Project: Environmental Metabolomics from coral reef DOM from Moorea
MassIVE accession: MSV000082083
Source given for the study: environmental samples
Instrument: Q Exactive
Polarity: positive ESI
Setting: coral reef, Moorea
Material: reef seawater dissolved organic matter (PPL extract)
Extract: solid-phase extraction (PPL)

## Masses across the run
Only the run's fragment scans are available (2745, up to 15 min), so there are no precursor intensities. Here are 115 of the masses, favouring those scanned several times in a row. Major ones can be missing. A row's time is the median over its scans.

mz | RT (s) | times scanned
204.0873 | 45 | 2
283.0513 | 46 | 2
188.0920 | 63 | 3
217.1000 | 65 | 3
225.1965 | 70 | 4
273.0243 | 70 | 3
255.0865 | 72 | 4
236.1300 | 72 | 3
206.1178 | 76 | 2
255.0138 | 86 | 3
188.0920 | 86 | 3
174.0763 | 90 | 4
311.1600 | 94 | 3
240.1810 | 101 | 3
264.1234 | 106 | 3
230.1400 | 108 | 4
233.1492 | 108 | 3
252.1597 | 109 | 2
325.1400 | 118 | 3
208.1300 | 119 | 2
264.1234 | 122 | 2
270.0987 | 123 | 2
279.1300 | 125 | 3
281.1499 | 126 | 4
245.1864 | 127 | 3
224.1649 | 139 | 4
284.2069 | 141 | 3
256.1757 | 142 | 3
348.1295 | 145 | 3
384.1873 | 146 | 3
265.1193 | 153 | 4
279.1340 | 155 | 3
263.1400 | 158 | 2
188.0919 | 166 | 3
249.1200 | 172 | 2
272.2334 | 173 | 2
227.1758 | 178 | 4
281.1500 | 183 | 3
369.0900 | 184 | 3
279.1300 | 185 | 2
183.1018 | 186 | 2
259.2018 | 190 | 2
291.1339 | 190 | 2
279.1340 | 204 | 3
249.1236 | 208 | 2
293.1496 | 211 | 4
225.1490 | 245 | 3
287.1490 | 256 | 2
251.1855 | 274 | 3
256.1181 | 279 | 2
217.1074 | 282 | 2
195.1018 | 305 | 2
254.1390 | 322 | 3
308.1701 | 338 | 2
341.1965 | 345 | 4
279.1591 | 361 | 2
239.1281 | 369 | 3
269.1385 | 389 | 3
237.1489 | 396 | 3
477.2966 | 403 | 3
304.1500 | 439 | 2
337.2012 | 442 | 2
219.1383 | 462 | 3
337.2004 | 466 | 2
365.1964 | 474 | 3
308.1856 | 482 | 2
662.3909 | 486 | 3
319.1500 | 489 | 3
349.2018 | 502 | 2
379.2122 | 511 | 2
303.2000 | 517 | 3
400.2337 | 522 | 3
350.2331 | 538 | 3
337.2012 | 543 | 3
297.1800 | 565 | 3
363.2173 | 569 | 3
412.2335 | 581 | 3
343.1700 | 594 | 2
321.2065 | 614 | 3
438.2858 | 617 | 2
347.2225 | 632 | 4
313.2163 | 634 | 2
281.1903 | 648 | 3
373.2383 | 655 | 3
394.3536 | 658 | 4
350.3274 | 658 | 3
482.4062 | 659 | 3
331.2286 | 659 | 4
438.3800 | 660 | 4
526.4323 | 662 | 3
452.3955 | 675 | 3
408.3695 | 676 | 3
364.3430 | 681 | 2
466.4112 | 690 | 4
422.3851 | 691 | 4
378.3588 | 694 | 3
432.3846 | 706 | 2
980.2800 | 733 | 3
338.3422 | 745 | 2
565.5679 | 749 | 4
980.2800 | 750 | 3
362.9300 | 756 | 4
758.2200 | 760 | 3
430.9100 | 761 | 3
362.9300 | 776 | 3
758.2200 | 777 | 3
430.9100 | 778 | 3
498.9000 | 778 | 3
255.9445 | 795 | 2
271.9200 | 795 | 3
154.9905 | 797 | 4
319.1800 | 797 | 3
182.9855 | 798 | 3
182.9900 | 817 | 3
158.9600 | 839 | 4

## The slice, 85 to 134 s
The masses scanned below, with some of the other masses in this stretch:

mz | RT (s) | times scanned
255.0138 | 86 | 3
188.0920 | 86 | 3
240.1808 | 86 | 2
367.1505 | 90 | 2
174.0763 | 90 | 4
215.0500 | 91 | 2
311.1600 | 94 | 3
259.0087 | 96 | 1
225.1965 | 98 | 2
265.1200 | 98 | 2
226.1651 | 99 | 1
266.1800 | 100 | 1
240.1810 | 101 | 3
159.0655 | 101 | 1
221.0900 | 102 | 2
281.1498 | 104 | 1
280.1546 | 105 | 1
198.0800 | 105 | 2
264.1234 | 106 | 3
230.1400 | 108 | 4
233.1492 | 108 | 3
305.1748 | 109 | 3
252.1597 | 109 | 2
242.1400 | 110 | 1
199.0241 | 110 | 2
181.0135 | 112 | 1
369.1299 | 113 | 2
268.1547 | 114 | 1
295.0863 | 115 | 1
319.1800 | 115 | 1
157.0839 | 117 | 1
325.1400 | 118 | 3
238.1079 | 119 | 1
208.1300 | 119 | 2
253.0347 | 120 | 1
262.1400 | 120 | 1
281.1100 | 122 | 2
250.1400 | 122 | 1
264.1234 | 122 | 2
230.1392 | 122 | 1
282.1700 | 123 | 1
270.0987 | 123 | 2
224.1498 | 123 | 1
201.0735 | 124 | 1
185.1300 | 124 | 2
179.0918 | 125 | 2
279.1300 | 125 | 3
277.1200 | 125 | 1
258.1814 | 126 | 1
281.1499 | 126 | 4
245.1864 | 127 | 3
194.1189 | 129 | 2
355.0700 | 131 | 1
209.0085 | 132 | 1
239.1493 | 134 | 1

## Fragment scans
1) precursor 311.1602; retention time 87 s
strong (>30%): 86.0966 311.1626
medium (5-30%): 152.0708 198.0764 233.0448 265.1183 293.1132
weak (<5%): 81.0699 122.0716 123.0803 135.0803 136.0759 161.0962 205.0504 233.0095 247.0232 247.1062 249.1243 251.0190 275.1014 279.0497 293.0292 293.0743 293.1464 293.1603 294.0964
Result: Candidate ion formulas, none certain: C15H23N2O5+ 0.76. The first would be C15H22N2O5 as [M+H]+. If C15H23N2O5+: peaks explained: 265.1183 C13H17N2O4+, 249.1243 C13H17N2O3+, 198.0764 C9H12NO4+, 152.0708 C8H10NO2+, 86.0966 C5H12N+.

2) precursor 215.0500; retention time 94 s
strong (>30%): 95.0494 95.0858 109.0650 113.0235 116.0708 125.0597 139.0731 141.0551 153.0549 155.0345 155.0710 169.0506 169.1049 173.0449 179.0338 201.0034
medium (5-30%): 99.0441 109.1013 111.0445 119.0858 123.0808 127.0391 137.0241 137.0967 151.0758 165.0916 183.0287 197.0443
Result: Fragments with one fitting formula: 155.0710 C8H11O3+, 153.0549 C8H9O3+, 141.0551 C7H9O3+, 127.0391 C6H7O3+, 125.0597 C7H9O2+, 123.0808 C8H11O+, 116.0708 C5H10NO2+, 113.0235 C5H5O3+, 111.0445 C6H7O2+, 109.0650 C7H9O+, 99.0441 C5H7O2+, 95.0858 C7H11+, 95.0494 C6H7O+.

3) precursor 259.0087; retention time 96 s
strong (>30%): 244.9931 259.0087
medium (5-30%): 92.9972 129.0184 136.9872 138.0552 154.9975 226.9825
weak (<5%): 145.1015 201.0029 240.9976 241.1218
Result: Precursor ion composition C9H7O9+; no structure assigned.
Annotated peaks: 129.0184 = C5H5O4+; 240.9976 = C9H5O8+; 244.9931 = C8H5O9+; 259.0087 = C9H7O9+ precursor

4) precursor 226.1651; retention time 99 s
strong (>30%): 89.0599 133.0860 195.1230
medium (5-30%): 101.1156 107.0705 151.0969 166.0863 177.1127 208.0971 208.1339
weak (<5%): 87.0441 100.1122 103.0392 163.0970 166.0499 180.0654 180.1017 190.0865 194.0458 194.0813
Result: [M+NH4]+ of C9H20O5; best candidate, uncertain: COCCOCCOCCOCCO. Confidence 0.66. Likely class: Organooxygen compounds.
Annotated peaks: 89.0599 = C4H9O2+; 107.0705 = C4H11O3+; 133.0860 = C6H13O3+; 151.0969 = C6H15O4+; 163.0970 = C7H15O4+; 177.1127 = C8H17O4+; 195.1230 = C8H19O5+
Structure candidates for C9H20O5 [M+NH4]+, most likely first: COCCOCCOCCOCCO, p=0.66; other, p=0.34

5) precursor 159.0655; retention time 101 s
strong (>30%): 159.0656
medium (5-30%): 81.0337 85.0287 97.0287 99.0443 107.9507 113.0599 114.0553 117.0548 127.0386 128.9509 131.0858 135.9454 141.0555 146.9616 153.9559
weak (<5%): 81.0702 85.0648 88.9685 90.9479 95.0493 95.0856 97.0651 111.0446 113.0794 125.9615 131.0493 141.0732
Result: Ion formula C7H11O4+; adduct and structure open. May be an in-source fragment. Confidence 0.97.
Annotated peaks: 81.0337 = C5H5O+; 81.0702 = C6H9+; 85.0287 = C4H5O2+; 85.0648 = C5H9O+; 95.0493 = C6H7O+; 97.0287 = C5H5O2+; 97.0651 = C6H9O+; 99.0443 = C5H7O2+; 111.0446 = C6H7O2+; 113.0599 = C6H9O2+; 117.0548 = C5H9O3+; 127.0386 = C6H7O3+; 141.0555 = C7H9O3+; 159.0656 = C7H11O4+ precursor

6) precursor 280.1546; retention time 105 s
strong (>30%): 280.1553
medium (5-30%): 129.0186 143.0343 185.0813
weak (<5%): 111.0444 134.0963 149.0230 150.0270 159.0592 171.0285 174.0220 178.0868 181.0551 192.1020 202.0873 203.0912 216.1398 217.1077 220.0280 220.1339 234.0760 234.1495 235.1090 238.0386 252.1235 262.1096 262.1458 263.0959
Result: Ion formula C15H22NO4+; adduct and structure open. Confidence 0.95.
Annotated peaks: 111.0444 = C6H7O2+; 129.0186 = C5H5O4+; 134.0963 = C9H12N+; 143.0343 = C6H7O4+; 149.0230 = C8H5O3+; 178.0868 = C10H12NO2+; 185.0813 = C9H13O4+; 192.1020 = C11H14NO2+; 202.0873 = C12H12NO2+; 220.1339 = C13H18NO2+; 234.1495 = C14H20NO2+; 252.1235 = C13H18NO4+; 280.1553 = C15H22NO4+ precursor

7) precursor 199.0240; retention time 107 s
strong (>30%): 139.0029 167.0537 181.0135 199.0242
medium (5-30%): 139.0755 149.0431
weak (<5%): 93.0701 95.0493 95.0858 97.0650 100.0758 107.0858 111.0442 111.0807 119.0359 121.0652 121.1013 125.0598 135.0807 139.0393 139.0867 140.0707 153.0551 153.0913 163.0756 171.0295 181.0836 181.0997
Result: Likely formula C8H6O6 ([M+H]+, ion C8H7O6+). Confidence 0.82.
Annotated peaks: 111.0442 = C6H7O2+; 171.0295 = C7H7O5+; 181.0135 = C8H5O5+; 199.0242 = C8H7O6+ precursor

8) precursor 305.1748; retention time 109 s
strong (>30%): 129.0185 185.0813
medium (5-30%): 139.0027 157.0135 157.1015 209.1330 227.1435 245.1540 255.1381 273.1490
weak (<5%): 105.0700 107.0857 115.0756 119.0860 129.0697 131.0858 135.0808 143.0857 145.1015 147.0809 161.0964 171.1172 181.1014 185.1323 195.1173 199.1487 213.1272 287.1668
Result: Precursor ion composition C18H25O4+; no structure assigned.
Annotated peaks: 105.0700 = C8H9+; 129.0185 = C5H5O4+; 143.0857 = C11H11+; 157.1015 = C12H13+; 185.0813 = C9H13O4+; 185.1323 = C14H17+; 209.1330 = C16H17+; 213.1272 = C15H17O+; 227.1435 = C16H19O+; 245.1540 = C16H21O2+; 255.1381 = C17H19O2+; 273.1490 = C17H21O3+

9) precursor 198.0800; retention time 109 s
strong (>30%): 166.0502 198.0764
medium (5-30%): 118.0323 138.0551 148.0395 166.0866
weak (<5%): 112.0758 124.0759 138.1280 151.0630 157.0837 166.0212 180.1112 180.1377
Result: No confident match or formula.

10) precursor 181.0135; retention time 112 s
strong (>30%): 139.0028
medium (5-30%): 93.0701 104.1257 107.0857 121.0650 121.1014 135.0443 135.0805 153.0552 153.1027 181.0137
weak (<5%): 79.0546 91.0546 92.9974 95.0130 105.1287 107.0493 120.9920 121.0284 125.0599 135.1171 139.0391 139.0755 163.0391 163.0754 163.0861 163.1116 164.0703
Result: Appears at about the same time as scan 7, and together they fit one molecule, C8H6O6, as [M+H]+ there and [M+H-H2O]+ here. So this ion is probably C8H5O5+.

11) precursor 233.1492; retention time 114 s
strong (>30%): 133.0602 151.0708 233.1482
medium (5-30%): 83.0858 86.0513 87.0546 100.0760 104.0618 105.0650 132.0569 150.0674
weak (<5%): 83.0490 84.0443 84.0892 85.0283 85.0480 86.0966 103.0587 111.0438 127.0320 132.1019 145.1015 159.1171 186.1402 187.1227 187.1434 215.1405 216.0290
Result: Fragments with one fitting formula: 132.1019 C6H14NO2+, 100.0760 C5H10NO+, 86.0966 C5H12N+, 83.0858 C6H11+.

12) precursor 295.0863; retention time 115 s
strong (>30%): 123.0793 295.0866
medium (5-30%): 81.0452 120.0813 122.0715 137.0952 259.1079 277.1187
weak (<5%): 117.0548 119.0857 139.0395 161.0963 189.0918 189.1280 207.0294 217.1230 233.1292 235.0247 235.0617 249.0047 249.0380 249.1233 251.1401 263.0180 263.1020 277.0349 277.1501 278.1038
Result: Candidate ion formulas, none certain: C12H15N4O3S+ 0.61. The first would be C12H14N4O3S as [M+H]+. If C12H15N4O3S+: assigned ions: 122.0715 C6H8N3+, 120.0813 C8H10N+, 117.0548 C5H9O3+, 81.0452 C4H5N2+.

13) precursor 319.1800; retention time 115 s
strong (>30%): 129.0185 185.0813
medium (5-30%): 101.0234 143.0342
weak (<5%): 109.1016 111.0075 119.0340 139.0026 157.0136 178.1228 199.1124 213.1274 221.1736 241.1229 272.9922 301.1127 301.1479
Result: Fragments with one fitting formula: 101.0234 C4H5O3+.

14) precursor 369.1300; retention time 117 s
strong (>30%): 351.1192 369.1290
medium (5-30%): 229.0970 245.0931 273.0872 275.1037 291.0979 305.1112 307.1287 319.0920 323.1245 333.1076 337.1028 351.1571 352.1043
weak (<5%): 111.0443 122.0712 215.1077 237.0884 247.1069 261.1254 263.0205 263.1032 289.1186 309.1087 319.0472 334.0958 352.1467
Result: Likely formula C16H20N2O8 ([M+H]+, ion C16H21N2O8+). Confidence 0.83.
Annotated peaks: 215.1077 = C14H15O2+; 229.0970 = C13H13N2O2+; 245.0931 = C13H13N2O3+; 273.0872 = C14H13N2O4+; 275.1037 = C14H15N2O4+; 289.1186 = C15H17N2O4+; 291.0979 = C14H15N2O5+; 305.1112 = C12H19NO8+•; 307.1287 = C15H19N2O5+; 309.1087 = C14H17N2O6+; 319.0920 = C15H15N2O6+; 323.1245 = C15H19N2O6+; 333.1076 = C16H17N2O6+; 337.1028 = C15H17N2O7+; 351.1192 = C16H19N2O7+; 369.1290 = C16H21N2O8+ precursor

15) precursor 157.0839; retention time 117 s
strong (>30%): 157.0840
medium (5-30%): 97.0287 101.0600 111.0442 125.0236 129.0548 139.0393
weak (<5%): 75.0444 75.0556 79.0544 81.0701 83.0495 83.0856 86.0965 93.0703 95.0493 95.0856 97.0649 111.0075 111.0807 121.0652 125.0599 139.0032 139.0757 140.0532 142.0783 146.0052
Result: Fragments with one fitting formula: 111.0442 C6H7O2+, 101.0600 C5H9O2+, 97.0287 C5H5O2+, 83.0495 C5H7O+, 75.0444 C3H7O2+.

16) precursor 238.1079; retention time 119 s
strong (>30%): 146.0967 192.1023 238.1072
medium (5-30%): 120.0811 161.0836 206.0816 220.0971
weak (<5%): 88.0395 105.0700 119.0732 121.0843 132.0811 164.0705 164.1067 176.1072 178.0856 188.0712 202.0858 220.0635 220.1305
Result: Likely formula C12H15NO4 ([M+H]+, ion C12H16NO4+). Confidence 0.96. Likely class: Carboxylic acids and derivatives.
Annotated peaks: 120.0811 = C8H10N+; 146.0967 = C10H12N+; 188.0712 = C11H10NO2+; 192.1023 = C11H14NO2+; 206.0816 = C11H12NO3+; 220.0971 = C12H14NO3+; 238.1072 = C12H16NO4+ precursor

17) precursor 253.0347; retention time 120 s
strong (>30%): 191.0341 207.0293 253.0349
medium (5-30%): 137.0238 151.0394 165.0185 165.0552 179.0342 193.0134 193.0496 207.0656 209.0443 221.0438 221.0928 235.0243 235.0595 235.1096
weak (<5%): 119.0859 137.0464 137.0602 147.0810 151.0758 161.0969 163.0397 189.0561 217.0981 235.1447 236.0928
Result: Likely formula C11H8O7 ([M+H]+, ion C11H9O7+). Confidence 0.86.
Annotated peaks: 137.0238 = C7H5O3+; 137.0602 = C8H9O2+; 151.0394 = C8H7O3+; 163.0397 = C9H7O3+; 165.0185 = C8H5O4+; 165.0552 = C9H9O3+; 179.0342 = C9H7O4+; 191.0341 = C10H7O4+; 193.0134 = C9H5O5+; 207.0293 = C10H7O5+; 209.0443 = C10H9O5+; 235.0243 = C11H7O6+; 253.0349 = C11H9O7+ precursor

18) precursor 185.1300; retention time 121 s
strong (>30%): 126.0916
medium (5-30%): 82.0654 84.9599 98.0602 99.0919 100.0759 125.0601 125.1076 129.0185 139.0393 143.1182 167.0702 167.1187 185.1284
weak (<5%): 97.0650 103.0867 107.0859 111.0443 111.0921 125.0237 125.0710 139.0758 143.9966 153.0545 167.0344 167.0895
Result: Fragments with one fitting formula: 143.1182 C7H15N2O+, 126.0916 C7H12NO+, 125.1076 C7H13N2+, 125.0601 C7H9O2+, 100.0759 C5H10NO+, 99.0919 C5H11N2+, 98.0602 C5H8NO+, 82.0654 C5H8N+.

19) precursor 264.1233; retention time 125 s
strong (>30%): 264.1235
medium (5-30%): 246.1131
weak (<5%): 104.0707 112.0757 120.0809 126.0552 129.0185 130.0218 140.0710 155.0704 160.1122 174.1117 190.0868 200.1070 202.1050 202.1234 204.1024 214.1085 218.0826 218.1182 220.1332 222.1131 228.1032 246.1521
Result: Ion formula C14H18NO4+; adduct and structure open. Confidence 1.00.
Annotated peaks: 104.0707 = C4H10NO2+; 112.0757 = C6H10NO+; 120.0809 = C8H10N+; 126.0552 = C6H8NO2+; 129.0185 = C5H5O4+; 140.0710 = C7H10NO2+; 155.0704 = C8H11O3+; 160.1122 = C11H14N+; 190.0868 = C11H12NO2+; 200.1070 = C13H14NO+; 202.1234 = C13H16NO+; 204.1024 = C12H14NO2+; 214.1085 = C10H16NO4+; 218.1182 = C13H16NO2+; 220.1332 = C13H18NO2+; 222.1131 = C12H16NO3+; 228.1032 = C14H14NO2+; 246.1131 = C14H16NO3+; 264.1235 = C14H18NO4+ precursor

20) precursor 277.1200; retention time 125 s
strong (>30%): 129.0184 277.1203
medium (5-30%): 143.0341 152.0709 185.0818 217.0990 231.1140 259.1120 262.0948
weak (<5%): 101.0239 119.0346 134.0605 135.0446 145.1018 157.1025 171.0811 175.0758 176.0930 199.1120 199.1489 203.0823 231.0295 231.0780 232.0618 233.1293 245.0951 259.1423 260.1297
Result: Neutral losses: CH2O2 to 231.1140, C2H6O to 231.0780, C2H4O2 to 217.0990. Fragments with one fitting formula: 152.0709 C8H10NO2+, 143.0341 C6H7O4+, 129.0184 C5H5O4+, 101.0239 C4H5O3+.

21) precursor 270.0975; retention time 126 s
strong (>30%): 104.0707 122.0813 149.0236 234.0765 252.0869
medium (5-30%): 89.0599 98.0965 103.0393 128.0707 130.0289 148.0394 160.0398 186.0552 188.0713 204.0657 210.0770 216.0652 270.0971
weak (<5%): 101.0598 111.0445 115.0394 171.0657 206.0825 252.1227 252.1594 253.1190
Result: [M+H]+ of C12H15NO6; a weak lead is O=C(O)c1ccccc1C(=O)NC(CO)(CO)CO or something close to it. Confidence 0.51. Likely class: Benzene and substituted derivatives.
Annotated peaks: 89.0599 = C4H9O2+; 98.0965 = C6H12N+; 103.0393 = C4H7O3+; 104.0707 = C4H10NO2+; 115.0394 = C5H7O3+; 122.0813 = C4H12NO3+; 128.0707 = C6H10NO2+; 148.0394 = C8H6NO2+; 149.0236 = C8H5O3+; 160.0398 = C9H6NO2+; 186.0552 = C11H8NO2+; 188.0713 = C11H10NO2+; 204.0657 = C11H10NO3+; 210.0770 = C10H12NO4+; 216.0652 = C12H10NO3+; 234.0765 = C12H12NO4+; 252.0869 = C12H14NO5+; 270.0971 = C12H16NO6+ precursor
Structure candidates for C12H15NO6 [M+H]+, most likely first: O=C(O)c1ccccc1C(=O)NC(CO)(CO)CO, p=0.37; other, p=0.63

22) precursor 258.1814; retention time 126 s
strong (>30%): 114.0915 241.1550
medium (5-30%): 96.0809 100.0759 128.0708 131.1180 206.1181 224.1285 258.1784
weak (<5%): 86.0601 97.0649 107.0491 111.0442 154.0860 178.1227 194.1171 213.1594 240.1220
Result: Likely formula C12H23N3O3 ([M+H]+, ion C12H24N3O3+). Confidence 0.97. Likely class: Fatty Acyls.
Annotated peaks: 96.0809 = C6H10N+; 100.0759 = C5H10NO+; 111.0442 = C6H7O2+; 114.0915 = C6H12NO+; 128.0708 = C6H10NO2+; 131.1180 = C6H15N2O+; 241.1550 = C12H21N2O3+
Structure candidates for C12H23N3O3 [M+H]+, most likely first: NC(=O)CCCCCNC(=O)CCCCC(N)=O (in silico), p=0.18; other, p=0.82

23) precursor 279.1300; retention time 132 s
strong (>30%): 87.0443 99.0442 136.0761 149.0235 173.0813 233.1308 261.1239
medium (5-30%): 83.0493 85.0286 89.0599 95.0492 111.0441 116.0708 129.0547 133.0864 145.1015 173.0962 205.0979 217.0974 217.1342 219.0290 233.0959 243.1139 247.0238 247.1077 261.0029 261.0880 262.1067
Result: Fragments with one fitting formula: 136.0761 C8H10NO+, 129.0547 C6H9O3+, 116.0708 C5H10NO2+, 111.0441 C6H7O2+, 99.0442 C5H7O2+, 95.0492 C6H7O+, 89.0599 C4H9O2+, 87.0443 C4H7O2+, 85.0286 C4H5O2+, 83.0493 C5H7O+.

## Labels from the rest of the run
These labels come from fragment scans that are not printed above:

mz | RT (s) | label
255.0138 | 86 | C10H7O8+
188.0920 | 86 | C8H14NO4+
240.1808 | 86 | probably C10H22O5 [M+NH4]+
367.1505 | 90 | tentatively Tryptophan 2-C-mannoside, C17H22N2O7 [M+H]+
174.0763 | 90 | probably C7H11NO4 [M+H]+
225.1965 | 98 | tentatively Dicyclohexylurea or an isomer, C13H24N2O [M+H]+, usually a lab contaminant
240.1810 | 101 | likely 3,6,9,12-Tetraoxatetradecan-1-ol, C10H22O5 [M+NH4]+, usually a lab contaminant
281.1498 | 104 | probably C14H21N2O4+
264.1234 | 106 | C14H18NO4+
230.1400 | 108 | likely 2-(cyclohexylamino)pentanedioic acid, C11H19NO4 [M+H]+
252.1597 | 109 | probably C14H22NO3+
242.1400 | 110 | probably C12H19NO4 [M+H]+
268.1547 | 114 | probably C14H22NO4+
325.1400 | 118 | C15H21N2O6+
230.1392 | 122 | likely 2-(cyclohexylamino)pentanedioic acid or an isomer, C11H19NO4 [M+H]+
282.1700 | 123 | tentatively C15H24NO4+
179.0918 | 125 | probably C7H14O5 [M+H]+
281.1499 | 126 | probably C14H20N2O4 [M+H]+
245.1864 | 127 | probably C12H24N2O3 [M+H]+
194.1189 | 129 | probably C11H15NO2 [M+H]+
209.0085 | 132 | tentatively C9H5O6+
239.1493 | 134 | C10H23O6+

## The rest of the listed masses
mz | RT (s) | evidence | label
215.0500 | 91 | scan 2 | unlabelled
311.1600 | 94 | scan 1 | unlabelled
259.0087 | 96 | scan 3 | C9H7O9+
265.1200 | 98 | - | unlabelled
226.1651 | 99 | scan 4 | tentatively COCCOCCOCCOCCO, C9H20O5 [M+NH4]+, usually a lab contaminant
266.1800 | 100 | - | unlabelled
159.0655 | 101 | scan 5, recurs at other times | C7H11O4+ (perhaps background, or a peak's tail)
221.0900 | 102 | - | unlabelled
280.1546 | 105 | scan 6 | C15H22NO4+
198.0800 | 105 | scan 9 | unlabelled
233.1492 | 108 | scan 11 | unlabelled
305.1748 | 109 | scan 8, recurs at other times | C18H25O4+ (perhaps background, or a peak's tail)
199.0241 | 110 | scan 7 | probably C8H6O6 [M+H]+
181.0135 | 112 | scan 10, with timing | probably [M+H-H2O]+ of the molecule that gives 199.0241 (C8H6O6)
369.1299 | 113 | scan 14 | probably C16H20N2O8 [M+H]+
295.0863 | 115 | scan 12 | unlabelled
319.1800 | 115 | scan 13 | unlabelled
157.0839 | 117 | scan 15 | unlabelled
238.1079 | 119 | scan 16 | probably C12H15NO4 [M+H]+
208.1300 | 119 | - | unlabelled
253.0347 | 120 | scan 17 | probably C11H8O7 [M+H]+
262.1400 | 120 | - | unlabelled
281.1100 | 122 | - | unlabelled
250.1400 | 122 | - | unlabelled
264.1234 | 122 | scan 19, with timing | probably [M+H-NH3]+ of the molecule that gives 281.1499 (C14H20N2O4)
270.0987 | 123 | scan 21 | tentatively O=C(O)c1ccccc1C(=O)NC(CO)(CO)CO or an isomer, C12H15NO6 [M+H]+
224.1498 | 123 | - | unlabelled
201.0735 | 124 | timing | probably [M+Na]+ of the molecule that gives 179.0918 (C7H14O5)
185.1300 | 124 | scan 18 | unlabelled
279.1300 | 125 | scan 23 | unlabelled
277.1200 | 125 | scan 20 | unlabelled
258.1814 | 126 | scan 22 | probably C12H23N3O3 [M+H]+
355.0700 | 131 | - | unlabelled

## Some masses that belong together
- At 110 s, 2 masses probably come from one molecule, C8H6O6: 199.0241 [M+H]+ and 181.0135 [M+H-H2O]+.
- At 125 s, 2 masses probably come from one molecule, C7H14O5: 179.0918 [M+H]+ and 201.0735 [M+Na]+.
- At 126 s, 2 masses probably come from one molecule, C14H20N2O4: 281.1499 [M+H]+ and 264.1234 [M+H-NH3]+.